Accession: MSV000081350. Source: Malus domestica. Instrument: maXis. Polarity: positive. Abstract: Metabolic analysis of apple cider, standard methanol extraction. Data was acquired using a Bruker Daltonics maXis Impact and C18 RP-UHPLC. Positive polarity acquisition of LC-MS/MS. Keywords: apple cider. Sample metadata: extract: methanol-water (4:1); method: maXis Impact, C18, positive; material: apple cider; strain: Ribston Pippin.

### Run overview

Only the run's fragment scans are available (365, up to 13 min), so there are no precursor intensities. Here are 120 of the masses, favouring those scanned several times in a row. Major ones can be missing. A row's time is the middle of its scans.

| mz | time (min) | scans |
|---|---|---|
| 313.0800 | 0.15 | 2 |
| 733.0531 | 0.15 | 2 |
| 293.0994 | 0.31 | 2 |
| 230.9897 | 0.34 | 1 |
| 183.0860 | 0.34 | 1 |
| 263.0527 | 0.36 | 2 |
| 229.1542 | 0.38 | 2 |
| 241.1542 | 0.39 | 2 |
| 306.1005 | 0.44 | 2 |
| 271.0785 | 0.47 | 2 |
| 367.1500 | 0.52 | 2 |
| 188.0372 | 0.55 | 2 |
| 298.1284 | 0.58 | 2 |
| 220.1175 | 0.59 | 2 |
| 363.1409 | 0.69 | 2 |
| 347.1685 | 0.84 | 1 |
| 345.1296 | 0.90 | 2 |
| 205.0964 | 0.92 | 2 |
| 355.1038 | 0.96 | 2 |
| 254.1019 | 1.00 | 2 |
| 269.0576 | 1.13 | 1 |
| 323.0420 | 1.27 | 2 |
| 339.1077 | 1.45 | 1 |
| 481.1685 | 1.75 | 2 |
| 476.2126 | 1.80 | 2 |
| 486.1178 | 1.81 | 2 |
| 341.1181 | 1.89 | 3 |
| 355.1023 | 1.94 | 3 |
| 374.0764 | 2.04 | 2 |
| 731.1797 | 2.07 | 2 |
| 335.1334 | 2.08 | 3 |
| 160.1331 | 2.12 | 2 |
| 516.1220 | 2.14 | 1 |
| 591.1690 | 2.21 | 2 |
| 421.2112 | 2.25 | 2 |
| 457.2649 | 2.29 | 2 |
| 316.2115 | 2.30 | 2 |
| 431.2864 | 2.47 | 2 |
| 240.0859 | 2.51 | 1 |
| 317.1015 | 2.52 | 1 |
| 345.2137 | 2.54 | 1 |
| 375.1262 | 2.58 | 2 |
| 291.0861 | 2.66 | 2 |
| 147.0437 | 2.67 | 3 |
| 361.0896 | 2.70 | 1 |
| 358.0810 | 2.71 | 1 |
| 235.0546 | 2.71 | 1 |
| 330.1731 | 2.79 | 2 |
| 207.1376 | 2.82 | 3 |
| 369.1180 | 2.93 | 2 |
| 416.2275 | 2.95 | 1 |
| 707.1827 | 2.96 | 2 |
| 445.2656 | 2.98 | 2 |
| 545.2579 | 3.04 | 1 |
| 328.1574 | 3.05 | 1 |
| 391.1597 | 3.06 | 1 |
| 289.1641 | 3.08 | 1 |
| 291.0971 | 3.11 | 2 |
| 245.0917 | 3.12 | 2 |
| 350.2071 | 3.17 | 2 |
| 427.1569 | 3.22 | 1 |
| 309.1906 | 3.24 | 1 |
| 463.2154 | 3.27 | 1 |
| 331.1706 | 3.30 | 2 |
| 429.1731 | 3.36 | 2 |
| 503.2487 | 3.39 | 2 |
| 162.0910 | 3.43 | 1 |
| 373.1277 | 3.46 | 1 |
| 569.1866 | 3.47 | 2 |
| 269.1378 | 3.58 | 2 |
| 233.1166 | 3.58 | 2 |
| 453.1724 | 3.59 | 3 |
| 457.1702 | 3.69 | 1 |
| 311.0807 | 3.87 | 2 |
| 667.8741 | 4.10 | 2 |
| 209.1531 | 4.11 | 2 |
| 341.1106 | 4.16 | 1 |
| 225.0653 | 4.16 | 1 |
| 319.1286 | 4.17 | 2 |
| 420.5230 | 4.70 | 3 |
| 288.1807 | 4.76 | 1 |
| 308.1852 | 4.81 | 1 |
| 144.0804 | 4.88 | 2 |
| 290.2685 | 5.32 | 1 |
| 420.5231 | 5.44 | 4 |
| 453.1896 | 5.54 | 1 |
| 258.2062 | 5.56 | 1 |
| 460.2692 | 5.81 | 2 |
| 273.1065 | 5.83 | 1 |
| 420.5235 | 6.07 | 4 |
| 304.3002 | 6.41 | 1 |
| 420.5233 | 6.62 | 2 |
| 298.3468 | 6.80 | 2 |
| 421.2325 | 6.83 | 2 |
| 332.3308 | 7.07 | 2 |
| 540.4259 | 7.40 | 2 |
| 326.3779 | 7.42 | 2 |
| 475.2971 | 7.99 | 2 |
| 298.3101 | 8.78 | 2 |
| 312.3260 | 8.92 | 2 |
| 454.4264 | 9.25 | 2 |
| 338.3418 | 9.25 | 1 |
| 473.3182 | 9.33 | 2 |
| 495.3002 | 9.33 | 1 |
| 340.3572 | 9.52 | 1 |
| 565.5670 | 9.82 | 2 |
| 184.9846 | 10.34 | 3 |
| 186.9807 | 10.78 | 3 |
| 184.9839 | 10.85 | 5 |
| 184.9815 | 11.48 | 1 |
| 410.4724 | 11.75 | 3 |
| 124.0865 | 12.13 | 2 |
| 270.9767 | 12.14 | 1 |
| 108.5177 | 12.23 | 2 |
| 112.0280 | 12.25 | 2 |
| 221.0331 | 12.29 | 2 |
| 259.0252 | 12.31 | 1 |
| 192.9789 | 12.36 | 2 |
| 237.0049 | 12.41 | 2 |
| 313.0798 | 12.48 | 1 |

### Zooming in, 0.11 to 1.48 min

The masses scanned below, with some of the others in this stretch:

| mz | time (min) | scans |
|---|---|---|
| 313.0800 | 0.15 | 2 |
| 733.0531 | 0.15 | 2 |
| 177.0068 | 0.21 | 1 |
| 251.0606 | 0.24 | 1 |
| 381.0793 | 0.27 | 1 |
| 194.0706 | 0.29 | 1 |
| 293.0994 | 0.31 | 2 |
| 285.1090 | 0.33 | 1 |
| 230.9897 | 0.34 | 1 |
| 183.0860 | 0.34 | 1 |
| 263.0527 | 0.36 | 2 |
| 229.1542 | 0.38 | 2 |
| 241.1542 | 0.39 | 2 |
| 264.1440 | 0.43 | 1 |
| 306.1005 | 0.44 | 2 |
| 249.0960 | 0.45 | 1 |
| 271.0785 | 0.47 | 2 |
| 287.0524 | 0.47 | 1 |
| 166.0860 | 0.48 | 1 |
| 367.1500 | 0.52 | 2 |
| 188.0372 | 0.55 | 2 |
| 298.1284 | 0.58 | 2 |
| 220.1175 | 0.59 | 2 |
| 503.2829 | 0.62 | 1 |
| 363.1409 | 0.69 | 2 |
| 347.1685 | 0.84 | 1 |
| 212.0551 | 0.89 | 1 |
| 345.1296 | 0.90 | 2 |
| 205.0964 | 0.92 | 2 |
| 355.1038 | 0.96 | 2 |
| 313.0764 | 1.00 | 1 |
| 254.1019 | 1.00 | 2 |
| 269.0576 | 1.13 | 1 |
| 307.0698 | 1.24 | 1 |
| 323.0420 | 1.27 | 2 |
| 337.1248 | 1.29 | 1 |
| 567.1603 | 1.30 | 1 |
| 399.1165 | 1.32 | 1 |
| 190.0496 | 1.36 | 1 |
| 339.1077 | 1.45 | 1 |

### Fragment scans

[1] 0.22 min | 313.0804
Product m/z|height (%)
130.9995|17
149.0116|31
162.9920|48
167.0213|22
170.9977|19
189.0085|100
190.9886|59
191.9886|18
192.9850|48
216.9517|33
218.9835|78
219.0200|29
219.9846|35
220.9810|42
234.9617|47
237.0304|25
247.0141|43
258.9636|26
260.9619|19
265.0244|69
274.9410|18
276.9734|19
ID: Reads as metal adduct ion. This scan alone may not settle the call.

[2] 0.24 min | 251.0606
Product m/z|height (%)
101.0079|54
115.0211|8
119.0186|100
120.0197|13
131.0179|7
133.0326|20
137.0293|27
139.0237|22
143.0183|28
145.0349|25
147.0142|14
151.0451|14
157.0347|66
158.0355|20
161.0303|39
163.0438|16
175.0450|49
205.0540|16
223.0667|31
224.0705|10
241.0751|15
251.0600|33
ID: Losses from the precursor: CH2O2 to 205.0540, C5H8O4 to 119.0186.

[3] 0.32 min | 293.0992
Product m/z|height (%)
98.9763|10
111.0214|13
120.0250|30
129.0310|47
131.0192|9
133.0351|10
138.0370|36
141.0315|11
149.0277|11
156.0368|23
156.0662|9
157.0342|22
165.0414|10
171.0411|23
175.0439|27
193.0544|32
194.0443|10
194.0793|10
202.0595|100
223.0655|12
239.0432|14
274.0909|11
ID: Not annotated.

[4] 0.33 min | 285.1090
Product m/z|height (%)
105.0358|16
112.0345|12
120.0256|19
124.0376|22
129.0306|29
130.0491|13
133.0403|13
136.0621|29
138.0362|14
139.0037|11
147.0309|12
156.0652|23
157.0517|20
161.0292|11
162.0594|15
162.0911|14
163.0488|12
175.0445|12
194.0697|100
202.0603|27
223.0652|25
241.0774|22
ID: Losses from the precursor: C5H7NO3 to 156.0652. By mass alone: 130.0491 C5H8NO3+.

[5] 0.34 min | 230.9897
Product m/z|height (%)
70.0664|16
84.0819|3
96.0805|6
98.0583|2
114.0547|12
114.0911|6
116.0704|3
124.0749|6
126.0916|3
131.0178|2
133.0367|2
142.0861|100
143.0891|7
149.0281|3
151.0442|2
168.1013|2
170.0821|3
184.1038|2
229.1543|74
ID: Unassigned.

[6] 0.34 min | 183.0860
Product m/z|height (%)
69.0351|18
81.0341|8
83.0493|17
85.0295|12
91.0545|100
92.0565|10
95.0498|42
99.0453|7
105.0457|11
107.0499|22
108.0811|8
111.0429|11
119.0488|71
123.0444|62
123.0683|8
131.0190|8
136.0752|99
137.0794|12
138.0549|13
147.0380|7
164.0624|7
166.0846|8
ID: Assigned ions: 111.0429 C6H7O2+, 83.0493 C5H7O+, 81.0341 C5H5O+. The ion is C6H15O6+. Much of the strong signal is not assigned to this ion.

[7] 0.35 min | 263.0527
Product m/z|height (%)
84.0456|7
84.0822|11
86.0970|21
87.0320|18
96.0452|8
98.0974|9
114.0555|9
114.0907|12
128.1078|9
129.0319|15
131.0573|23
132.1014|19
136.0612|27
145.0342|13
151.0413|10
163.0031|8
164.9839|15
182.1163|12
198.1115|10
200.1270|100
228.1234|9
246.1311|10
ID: By mass alone: 114.0555 C5H8NO2+, 86.0970 C5H12N+. Possible markers: 86.0970 (leucine or isoleucine immonium).

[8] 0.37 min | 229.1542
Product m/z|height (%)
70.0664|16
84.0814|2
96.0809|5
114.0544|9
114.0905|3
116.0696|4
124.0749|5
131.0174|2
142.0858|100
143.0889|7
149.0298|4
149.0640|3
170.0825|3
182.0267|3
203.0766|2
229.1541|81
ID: [M]+ of C11H21N2O3; best candidate, uncertain: Tmap, CC(C(=O)N1CCCC1C(=O)[O-])[N+](C)(C)C. This scan alone may not settle the call.
Structure candidates for C11H20N2O3 [M]+, most likely first:
Tmap, CC(C(=O)N1CCCC1C(=O)[O-])[N+](C)(C)C 0.60
something else 0.40

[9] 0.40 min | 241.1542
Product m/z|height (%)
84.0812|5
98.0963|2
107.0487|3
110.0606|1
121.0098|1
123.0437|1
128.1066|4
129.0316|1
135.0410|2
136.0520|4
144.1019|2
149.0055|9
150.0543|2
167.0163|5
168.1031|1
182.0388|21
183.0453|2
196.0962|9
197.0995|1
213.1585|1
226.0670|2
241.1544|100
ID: The ion is C12H21N2O3+. This scan alone may not settle the call.

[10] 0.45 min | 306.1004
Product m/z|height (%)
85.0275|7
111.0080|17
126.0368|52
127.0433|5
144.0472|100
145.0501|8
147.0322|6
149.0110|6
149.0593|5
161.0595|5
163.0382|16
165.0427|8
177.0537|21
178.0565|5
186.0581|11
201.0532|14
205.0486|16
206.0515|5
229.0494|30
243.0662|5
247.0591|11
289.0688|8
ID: C12H20NO6S+; most likely C12H19NO6S as [M+H]+. No structure assigned. This scan alone may not settle the call.
Structure candidates for C12H19NO6S [M+H]+, most likely first:
Cc1ncsc1CCOC1OC(CO)C(O)C(O)C1O (in silico) 0.16
something else 0.84

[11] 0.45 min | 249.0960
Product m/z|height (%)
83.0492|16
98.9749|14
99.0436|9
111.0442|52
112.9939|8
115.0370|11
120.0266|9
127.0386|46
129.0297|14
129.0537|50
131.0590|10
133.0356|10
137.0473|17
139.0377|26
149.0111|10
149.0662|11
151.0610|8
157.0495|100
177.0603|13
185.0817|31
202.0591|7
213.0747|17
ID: Losses from the precursor: 2 H2O to 213.0747. By mass alone: 111.0442 C6H7O2+, 83.0492 C5H7O+.

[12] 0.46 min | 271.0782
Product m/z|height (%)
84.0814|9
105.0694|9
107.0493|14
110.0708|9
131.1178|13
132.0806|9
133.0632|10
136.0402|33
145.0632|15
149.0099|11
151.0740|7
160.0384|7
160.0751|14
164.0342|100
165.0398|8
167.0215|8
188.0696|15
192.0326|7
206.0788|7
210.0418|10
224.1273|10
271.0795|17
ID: By mass alone: 110.0708 C5H8N3+, 107.0493 C7H7O+, 105.0694 C8H9+.

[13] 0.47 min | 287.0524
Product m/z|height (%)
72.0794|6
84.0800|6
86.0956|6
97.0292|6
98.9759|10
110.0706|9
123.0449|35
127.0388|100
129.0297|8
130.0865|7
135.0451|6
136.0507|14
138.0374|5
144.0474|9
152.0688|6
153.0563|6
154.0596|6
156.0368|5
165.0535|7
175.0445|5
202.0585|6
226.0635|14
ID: By mass alone: 127.0388 C6H7O3+, 110.0706 C5H8N3+, 86.0956 C5H12N+, 84.0800 C5H10N+.

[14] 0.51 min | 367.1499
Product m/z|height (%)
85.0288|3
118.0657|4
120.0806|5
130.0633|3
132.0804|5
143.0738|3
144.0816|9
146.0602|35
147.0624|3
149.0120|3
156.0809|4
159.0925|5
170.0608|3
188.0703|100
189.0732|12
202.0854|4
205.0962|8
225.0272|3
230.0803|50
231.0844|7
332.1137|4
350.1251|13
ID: Peaks explained: 230.0803 C13H12NO3+, 205.0962 C11H13N2O2+, 188.0703 C11H10NO2+, 146.0602 C9H8NO+, 132.0804 C9H10N+, 120.0806 C8H10N+. C17H23N2O7+; most likely C17H22N2O7 as [M+H]+. No structure assigned.
Structure candidates for C17H22N2O7 [M+H]+, most likely first:
Tryptophan 2-C-mannoside, NC(Cc1c(C2OC(CO)C(O)C(O)C2O)[nH]c2ccccc12)C(=O)O 0.29
1-beta-D-Glucopyranosyl-L-tryptophan, NC(Cc1cn(C2OC(CO)C(O)C(O)C2O)c2ccccc12)C(=O)O 0.09
NC(Cc1c[nH]c2ccccc12)C(=O)OC1C(O)OC(CO)C(O)C1O 0.04
something else 0.58

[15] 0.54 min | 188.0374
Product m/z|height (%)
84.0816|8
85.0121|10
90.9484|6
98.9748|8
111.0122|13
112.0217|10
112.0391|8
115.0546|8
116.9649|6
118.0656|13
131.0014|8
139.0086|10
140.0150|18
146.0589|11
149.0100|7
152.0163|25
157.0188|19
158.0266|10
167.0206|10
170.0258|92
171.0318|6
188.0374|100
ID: Ion formula probably C7H10NO3S+. This spectrum alone may not be enough to confirm it.
Structure candidates for C7H9NO3S [M+H]+, most likely first:
5-(2-hydroxyethyl)-4-methyl-1,3-thiazole-2-carboxylic acid, Cc1nc(C(=O)O)sc1CCO 0.13
something else 0.87

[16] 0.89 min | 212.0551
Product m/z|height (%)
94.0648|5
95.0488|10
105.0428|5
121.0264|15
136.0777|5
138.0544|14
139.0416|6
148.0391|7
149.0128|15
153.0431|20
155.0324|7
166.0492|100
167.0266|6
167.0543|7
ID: Ion formula probably C9H10NO5+. This spectrum alone may not be enough to confirm it.
Structure candidates, most likely first:
Betalamic acid, O=CC=C1C=C(C(=O)O)NC(C(=O)O)C1 as [M+H]+ 0.29
O=C(O)C(=O)C=CC1=CNC(C(=O)O)C1 as [M+H]+ 0.15
5-(L-alanin-3-yl)-2-hydroxy-cis,cis-muconate 6-semialdehyde, NC(CC(C=O)=CC=C(O)C(=O)O)C(=O)O as [M+H-H2O]+ 0.05
something else 0.51

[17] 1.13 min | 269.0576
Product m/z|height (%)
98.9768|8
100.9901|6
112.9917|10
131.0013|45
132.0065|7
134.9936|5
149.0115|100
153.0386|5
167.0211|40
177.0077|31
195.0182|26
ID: Reads as metal adduct ion.

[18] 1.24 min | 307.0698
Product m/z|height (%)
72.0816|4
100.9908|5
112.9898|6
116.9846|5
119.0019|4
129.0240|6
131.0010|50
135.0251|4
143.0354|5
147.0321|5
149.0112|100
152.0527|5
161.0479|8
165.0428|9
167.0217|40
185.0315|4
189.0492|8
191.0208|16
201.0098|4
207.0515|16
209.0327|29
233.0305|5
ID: Reads as calcium adduct ion (CaC10H19O8+).

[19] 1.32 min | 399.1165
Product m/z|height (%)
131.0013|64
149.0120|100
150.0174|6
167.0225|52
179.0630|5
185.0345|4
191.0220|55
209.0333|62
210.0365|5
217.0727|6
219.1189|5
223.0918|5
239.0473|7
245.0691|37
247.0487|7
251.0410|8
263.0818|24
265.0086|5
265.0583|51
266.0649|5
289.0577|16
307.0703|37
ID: Reads as metal adduct ion.

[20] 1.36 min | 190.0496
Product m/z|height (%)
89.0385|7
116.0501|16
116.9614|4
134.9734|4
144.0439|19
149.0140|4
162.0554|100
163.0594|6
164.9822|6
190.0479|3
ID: Fragments: 162.0554 C9H8NO2+, 144.0439 C9H6NO+, 116.0501 C8H6N+, 89.0385 C7H5+. [M+H]+ of C10H7NO3, probably Kynurenic acid, O=C(O)c1cc(=O)c2ccccc2[nH]1.
Structure candidates for C10H7NO3 [M+H]+, most likely first:
Kynurenic acid, O=C(O)c1cc(=O)c2ccccc2[nH]1 0.78
8-hydroxy-2-quinolinecarboxylic acid, O=C(O)c1ccc2cccc(O)c2n1 0.05
something else 0.17

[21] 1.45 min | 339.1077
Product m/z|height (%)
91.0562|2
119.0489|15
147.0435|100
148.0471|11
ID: Fragment formulas: 147.0435 C9H7O2+, 119.0489 C8H7O+. Tentatively 4-P-Coumaroylquinic acid, O=C(C=Cc1ccc(O)cc1)OC1C(O)CC(O)(C(=O)O)CC1O or a related isomer (C16H18O8, [M+H]+).

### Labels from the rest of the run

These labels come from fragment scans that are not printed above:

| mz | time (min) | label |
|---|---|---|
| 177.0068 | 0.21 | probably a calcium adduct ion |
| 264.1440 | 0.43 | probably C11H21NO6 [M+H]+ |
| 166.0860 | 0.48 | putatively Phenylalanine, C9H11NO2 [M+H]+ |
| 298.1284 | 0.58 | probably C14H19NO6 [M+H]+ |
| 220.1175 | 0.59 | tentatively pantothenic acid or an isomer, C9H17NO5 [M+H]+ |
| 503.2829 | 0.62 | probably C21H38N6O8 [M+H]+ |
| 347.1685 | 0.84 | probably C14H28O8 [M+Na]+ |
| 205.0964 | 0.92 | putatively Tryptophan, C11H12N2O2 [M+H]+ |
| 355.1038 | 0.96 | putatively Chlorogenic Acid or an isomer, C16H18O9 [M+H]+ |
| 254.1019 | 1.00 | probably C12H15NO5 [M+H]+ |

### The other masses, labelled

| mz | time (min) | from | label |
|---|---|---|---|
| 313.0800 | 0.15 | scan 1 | probably a metal adduct ion |
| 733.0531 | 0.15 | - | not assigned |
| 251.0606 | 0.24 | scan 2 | not assigned |
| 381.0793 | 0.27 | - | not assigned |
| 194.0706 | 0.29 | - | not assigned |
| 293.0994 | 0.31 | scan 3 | not assigned |
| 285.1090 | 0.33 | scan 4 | not assigned |
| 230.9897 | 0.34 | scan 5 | not assigned |
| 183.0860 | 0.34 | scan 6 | probably C6H15O6+ (the spectrum may be mixed) |
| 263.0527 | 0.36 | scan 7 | not assigned |
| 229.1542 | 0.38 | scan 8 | tentatively Tmap, C11H21N2O3 [M]+ |
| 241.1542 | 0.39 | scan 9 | probably C12H21N2O3+ |
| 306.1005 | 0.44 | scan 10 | probably C12H19NO6S [M+H]+ |
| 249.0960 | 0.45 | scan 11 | not assigned |
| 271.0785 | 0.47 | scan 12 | not assigned |
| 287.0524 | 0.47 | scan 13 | not assigned |
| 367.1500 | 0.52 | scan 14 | probably C17H22N2O7 [M+H]+ |
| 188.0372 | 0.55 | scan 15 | tentatively C7H10NO3S+ |
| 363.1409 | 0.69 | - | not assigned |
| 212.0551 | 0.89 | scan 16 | tentatively C9H10NO5+ |
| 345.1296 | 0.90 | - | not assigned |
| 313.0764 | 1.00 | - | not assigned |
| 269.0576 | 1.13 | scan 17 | probably a metal adduct ion |
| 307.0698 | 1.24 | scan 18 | probably a calcium adduct ion |
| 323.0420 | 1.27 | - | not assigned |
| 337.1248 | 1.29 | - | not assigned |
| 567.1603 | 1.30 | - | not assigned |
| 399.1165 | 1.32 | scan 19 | probably a metal adduct ion |
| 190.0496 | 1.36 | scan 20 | likely Kynurenic acid, C10H7NO3 [M+H]+ |
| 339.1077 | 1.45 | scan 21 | tentatively 4-P-Coumaroylquinic acid or an isomer, C16H18O8 [M+H]+ |